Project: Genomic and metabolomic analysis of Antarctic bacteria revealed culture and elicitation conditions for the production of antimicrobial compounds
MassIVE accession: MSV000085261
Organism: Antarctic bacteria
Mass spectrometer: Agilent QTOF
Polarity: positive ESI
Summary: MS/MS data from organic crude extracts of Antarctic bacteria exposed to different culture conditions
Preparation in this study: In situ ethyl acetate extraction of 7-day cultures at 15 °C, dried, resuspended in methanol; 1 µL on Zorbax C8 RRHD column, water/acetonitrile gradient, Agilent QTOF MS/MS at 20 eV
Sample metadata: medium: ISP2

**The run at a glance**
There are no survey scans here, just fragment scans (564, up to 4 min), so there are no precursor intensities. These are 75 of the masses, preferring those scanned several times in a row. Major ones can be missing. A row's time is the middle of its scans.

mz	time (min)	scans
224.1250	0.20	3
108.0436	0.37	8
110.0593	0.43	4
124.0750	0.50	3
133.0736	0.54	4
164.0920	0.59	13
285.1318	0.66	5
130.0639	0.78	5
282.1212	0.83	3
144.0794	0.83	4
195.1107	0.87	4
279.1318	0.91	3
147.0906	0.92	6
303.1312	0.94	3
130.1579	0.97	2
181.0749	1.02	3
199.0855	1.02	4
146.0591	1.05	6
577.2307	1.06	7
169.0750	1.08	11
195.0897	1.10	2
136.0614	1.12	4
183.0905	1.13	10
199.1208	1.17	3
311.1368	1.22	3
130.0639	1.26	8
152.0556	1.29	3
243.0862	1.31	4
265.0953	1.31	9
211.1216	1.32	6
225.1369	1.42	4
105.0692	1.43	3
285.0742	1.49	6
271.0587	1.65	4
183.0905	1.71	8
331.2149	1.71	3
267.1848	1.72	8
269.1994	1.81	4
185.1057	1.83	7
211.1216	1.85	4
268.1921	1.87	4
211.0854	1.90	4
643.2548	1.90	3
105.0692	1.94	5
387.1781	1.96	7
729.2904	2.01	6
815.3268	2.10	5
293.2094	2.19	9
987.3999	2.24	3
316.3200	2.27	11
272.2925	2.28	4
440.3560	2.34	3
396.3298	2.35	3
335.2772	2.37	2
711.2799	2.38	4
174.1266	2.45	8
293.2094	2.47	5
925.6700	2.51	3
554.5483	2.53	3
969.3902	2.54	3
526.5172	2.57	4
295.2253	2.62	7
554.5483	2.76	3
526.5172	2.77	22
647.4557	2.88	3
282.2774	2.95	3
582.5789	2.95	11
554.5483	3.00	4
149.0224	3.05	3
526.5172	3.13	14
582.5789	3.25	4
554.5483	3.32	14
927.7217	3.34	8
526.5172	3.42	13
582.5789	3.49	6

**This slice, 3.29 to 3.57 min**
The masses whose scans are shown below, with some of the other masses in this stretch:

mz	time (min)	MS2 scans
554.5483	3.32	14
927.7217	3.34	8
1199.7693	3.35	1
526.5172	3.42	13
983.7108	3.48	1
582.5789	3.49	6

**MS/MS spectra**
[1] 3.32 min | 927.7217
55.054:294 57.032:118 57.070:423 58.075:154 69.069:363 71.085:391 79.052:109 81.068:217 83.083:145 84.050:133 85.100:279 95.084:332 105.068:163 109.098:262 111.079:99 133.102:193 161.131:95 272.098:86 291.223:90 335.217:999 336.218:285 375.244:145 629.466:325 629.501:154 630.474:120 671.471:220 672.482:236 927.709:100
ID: Best ion formula, uncertain: C55H100NaO9+.
Peak assignments: 629.501 C36H69O8+; 629.466 C35H65O9+; 335.217 C18H32NaO4+; 133.102 C10H13+; 85.100 C6H13+; 71.085 C5H11+; 69.069 C5H9+; 57.070 C4H9+; 57.032 C3H5O+; 55.054 C4H7+

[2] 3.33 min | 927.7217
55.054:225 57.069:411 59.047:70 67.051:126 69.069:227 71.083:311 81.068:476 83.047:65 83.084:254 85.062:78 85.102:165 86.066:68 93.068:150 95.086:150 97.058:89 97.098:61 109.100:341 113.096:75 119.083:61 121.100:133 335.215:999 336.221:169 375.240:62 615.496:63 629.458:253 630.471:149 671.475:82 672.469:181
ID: Best ion formula, uncertain: C55H100NaO9+.
Peak assignments: 375.240 C19H35O7+; 335.215 C18H32NaO4+; 113.096 C7H13O+; 109.100 C8H13+; 95.086 C7H11+; 85.102 C6H13+; 83.084 C6H11+; 69.069 C5H9+; 57.069 C4H9+; 55.054 C4H7+

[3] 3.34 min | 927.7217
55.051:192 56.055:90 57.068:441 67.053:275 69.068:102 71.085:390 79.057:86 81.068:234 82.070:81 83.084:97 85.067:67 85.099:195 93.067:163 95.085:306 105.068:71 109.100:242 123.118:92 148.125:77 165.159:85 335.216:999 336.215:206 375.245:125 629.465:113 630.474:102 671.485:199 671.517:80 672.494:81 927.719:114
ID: Best ion formula, uncertain: C55H100NaO9+.
Peak assignments: 927.719 C55H100NaO9+ (precursor); 671.485 C39H68NaO7+; 629.465 C35H65O9+; 335.216 C18H32NaO4+; 95.085 C7H11+; 83.084 C6H11+; 71.085 C5H11+; 69.068 C5H9+; 67.053 C5H7+; 57.068 C4H9+

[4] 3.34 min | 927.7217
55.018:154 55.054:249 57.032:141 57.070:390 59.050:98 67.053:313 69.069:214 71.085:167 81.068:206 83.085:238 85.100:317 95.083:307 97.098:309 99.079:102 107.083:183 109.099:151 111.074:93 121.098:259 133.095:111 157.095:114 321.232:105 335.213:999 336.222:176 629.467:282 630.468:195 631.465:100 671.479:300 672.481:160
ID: Ion formula C55H100NaO9+; adduct and structure open. A better scan would help confirm this.
Peak assignments: 671.479 C39H68NaO7+; 99.079 C6H11O+; 85.100 C6H13+; 83.085 C6H11+; 71.085 C5H11+; 69.069 C5H9+; 67.053 C5H7+; 59.050 C3H7O+; 57.070 C4H9+; 57.032 C3H5O+; 55.054 C4H7+; 55.018 C3H3O+

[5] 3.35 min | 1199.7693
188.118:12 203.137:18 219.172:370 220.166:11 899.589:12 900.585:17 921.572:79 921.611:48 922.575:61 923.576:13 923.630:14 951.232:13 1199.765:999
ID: Likely Antioxidant 1010, CC(C)(C)c1cc(CCC(=O)OCC(COC(=O)CCc2cc(C(C)(C)C)c(O)c(C(C)(C)C)c2)(COC(=O)CCc2cc(C(C)(C)C)c(O)c(C(C)(C)C)c2)COC(=O)CCc2cc(C(C)(C)C)c(O)c(C(C)(C)C)c2)cc(C(C)(C)C)c1O (C73H108O12, [M+Na]+).
Candidates for C73H108O12 [M+Na]+, with the chance of each: 0.88 Antioxidant 1010, CC(C)(C)c1cc(CCC(=O)OCC(COC(=O)CCc2cc(C(C)(C)C)c(O)c(C(C)(C)C)c2)(COC(=O)CCc2cc(C(C)(C)C)c(O)c(C(C)(C)C)c2)COC(=O)CCc2cc(C(C)(C)C)c(O)c(C(C)(C)C)c2)cc(C(C)(C)C)c1O; 0.12 something else

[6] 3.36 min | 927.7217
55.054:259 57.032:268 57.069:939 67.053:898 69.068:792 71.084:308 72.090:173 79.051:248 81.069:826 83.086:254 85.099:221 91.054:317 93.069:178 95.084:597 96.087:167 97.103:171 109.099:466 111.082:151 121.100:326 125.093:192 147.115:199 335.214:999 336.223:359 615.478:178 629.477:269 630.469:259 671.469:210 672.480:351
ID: Best ion formula, uncertain: C55H100NaO9+.
Peak assignments: 125.093 C6H14NaO+; 121.100 C9H13+; 91.054 C7H7+; 83.086 C6H11+; 69.068 C5H9+; 57.069 C4H9+; 57.032 C3H5O+; 55.054 C4H7+

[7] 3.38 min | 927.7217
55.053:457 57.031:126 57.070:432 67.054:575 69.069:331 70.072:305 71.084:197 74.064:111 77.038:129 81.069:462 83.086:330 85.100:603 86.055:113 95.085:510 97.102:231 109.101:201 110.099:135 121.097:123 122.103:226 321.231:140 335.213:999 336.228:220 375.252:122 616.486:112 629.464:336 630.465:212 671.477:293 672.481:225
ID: Best ion formula, uncertain: C55H100NaO9+.
Peak assignments: 671.477 C39H68NaO7+; 629.464 C35H65O9+; 109.101 C8H13+; 97.102 C7H13+; 95.085 C7H11+; 85.100 C6H13+; 83.086 C6H11+; 81.069 C6H9+; 77.038 C6H5+; 69.069 C5H9+; 67.054 C5H7+; 57.070 C4H9+; 55.053 C4H7+

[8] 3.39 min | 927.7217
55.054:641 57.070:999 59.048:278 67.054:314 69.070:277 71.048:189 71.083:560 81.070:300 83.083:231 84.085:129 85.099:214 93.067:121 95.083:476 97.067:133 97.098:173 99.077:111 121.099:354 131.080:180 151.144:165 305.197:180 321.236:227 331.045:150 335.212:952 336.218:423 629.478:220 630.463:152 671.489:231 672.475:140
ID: Best ion formula, uncertain: C55H100NaO9+.
Peak assignments: 671.489 C39H68NaO7+; 321.236 C18H34NaO3+; 305.197 C15H29O6+; 81.070 C6H9+; 71.048 C4H7O+; 69.070 C5H9+; 67.054 C5H7+; 59.048 C3H7O+; 57.070 C4H9+; 55.054 C4H7+

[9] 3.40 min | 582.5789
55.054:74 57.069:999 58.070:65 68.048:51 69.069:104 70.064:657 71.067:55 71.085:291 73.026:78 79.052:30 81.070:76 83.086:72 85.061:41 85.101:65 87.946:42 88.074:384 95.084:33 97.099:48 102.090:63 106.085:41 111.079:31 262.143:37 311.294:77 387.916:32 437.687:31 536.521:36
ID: Formula candidates: C37H76NO3+ 0.80. The first would be C37H75NO3 as [M+H]+. If C37H76NO3+: assigned ions: 311.294 C20H39O2+, 106.085 C4H12NO2+, 102.090 C5H12NO+, 88.074 C4H10NO+, 85.101 C6H13+, 83.086 C6H11+, 81.070 C6H9+, 71.085 C5H11+, 70.064 C4H8N+, 69.069 C5H9+, 68.048 C4H6N+, 57.069 C4H9+, 55.054 C4H7+. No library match.

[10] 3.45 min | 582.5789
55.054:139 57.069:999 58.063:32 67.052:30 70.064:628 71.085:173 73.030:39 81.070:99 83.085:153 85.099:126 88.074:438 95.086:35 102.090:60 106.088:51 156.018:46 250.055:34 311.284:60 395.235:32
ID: Formula candidates: C37H76NO3+ 0.80. The first would be C37H75NO3 as [M+H]+. If C37H76NO3+: assigned ions: 102.090 C5H12NO+, 88.074 C4H10NO+, 83.085 C6H11+, 81.070 C6H9+, 71.085 C5H11+, 70.064 C4H8N+, 57.069 C4H9+, 55.054 C4H7+. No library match.

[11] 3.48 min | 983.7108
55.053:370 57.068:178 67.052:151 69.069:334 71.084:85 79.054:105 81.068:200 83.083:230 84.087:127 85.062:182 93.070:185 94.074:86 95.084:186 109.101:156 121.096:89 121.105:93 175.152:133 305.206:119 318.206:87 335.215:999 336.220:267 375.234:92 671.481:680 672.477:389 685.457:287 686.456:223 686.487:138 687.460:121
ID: C57H100NaO11+; most likely C57H100O11 as [M+Na]+. No structure assigned.
Peak assignments: 685.457 C39H66NaO8+; 335.215 C18H32NaO4+; 305.206 C17H30NaO3+; 109.101 C8H13+; 93.070 C7H9+; 79.054 C6H7+; 69.069 C5H9+; 57.068 C4H9+; 55.053 C4H7+

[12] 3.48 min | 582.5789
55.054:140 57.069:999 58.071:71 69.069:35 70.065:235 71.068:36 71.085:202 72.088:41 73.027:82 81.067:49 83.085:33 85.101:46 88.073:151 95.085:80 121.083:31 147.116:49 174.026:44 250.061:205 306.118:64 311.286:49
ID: Formula candidates: C37H76NO3+ 0.52. The first would be C37H75NO3 as [M+H]+. If C37H76NO3+: fragment formulas: 147.116 C11H15+, 95.085 C7H11+, 85.101 C6H13+, 73.027 C3H5O2+, 71.085 C5H11+, 70.065 C4H8N+, 57.069 C4H9+, 55.054 C4H7+. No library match.

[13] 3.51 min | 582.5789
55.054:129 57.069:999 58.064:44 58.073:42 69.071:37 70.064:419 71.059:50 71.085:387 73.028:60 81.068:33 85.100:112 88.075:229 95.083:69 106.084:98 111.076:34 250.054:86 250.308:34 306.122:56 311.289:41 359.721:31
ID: Formula candidates: C37H76NO3+ 0.78. The first would be C37H75NO3 as [M+H]+. If C37H76NO3+: fragments: 88.075 C4H10NO+, 85.100 C6H13+, 73.028 C3H5O2+, 71.085 C5H11+, 70.064 C4H8N+, 58.064 C3H8N+, 57.069 C4H9+, 55.054 C4H7+. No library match.

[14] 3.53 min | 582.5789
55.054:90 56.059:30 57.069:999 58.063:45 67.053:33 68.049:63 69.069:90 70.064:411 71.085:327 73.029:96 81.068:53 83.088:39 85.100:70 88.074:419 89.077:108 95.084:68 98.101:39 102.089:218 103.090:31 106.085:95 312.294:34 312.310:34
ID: Formula candidates: C37H76NO3+ 0.79. The first would be C37H75NO3 as [M+H]+. If C37H76NO3+: fragment formulas: 106.085 C4H12NO2+, 95.084 C7H11+, 88.074 C4H10NO+, 85.100 C6H13+, 81.068 C6H9+, 73.029 C3H5O2+, 71.085 C5H11+, 70.064 C4H8N+, 69.069 C5H9+, 68.049 C4H6N+, 58.063 C3H8N+, 57.069 C4H9+, 55.054 C4H7+. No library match.

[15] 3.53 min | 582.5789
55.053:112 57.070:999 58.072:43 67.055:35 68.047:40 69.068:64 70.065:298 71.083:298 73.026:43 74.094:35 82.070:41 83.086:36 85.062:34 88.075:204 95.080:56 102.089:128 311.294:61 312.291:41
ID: Formula candidates: C37H76NO3+ 0.69. The first would be C37H75NO3 as [M+H]+. If C37H76NO3+: peaks explained: 312.291 C19H38NO2+, 311.294 C20H39O2+, 88.075 C4H10NO+, 70.065 C4H8N+, 69.068 C5H9+, 57.070 C4H9+, 55.053 C4H7+. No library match.

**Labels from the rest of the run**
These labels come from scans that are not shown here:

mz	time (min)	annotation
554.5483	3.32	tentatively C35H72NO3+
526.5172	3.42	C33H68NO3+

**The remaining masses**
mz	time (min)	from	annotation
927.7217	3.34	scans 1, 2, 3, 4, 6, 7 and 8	tentatively C55H100NaO9+
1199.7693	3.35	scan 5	likely Antioxidant 1010, C73H108O12 [M+Na]+, usually a lab contaminant
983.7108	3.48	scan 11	probably C57H100O11 [M+Na]+
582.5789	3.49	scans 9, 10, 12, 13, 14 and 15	unknown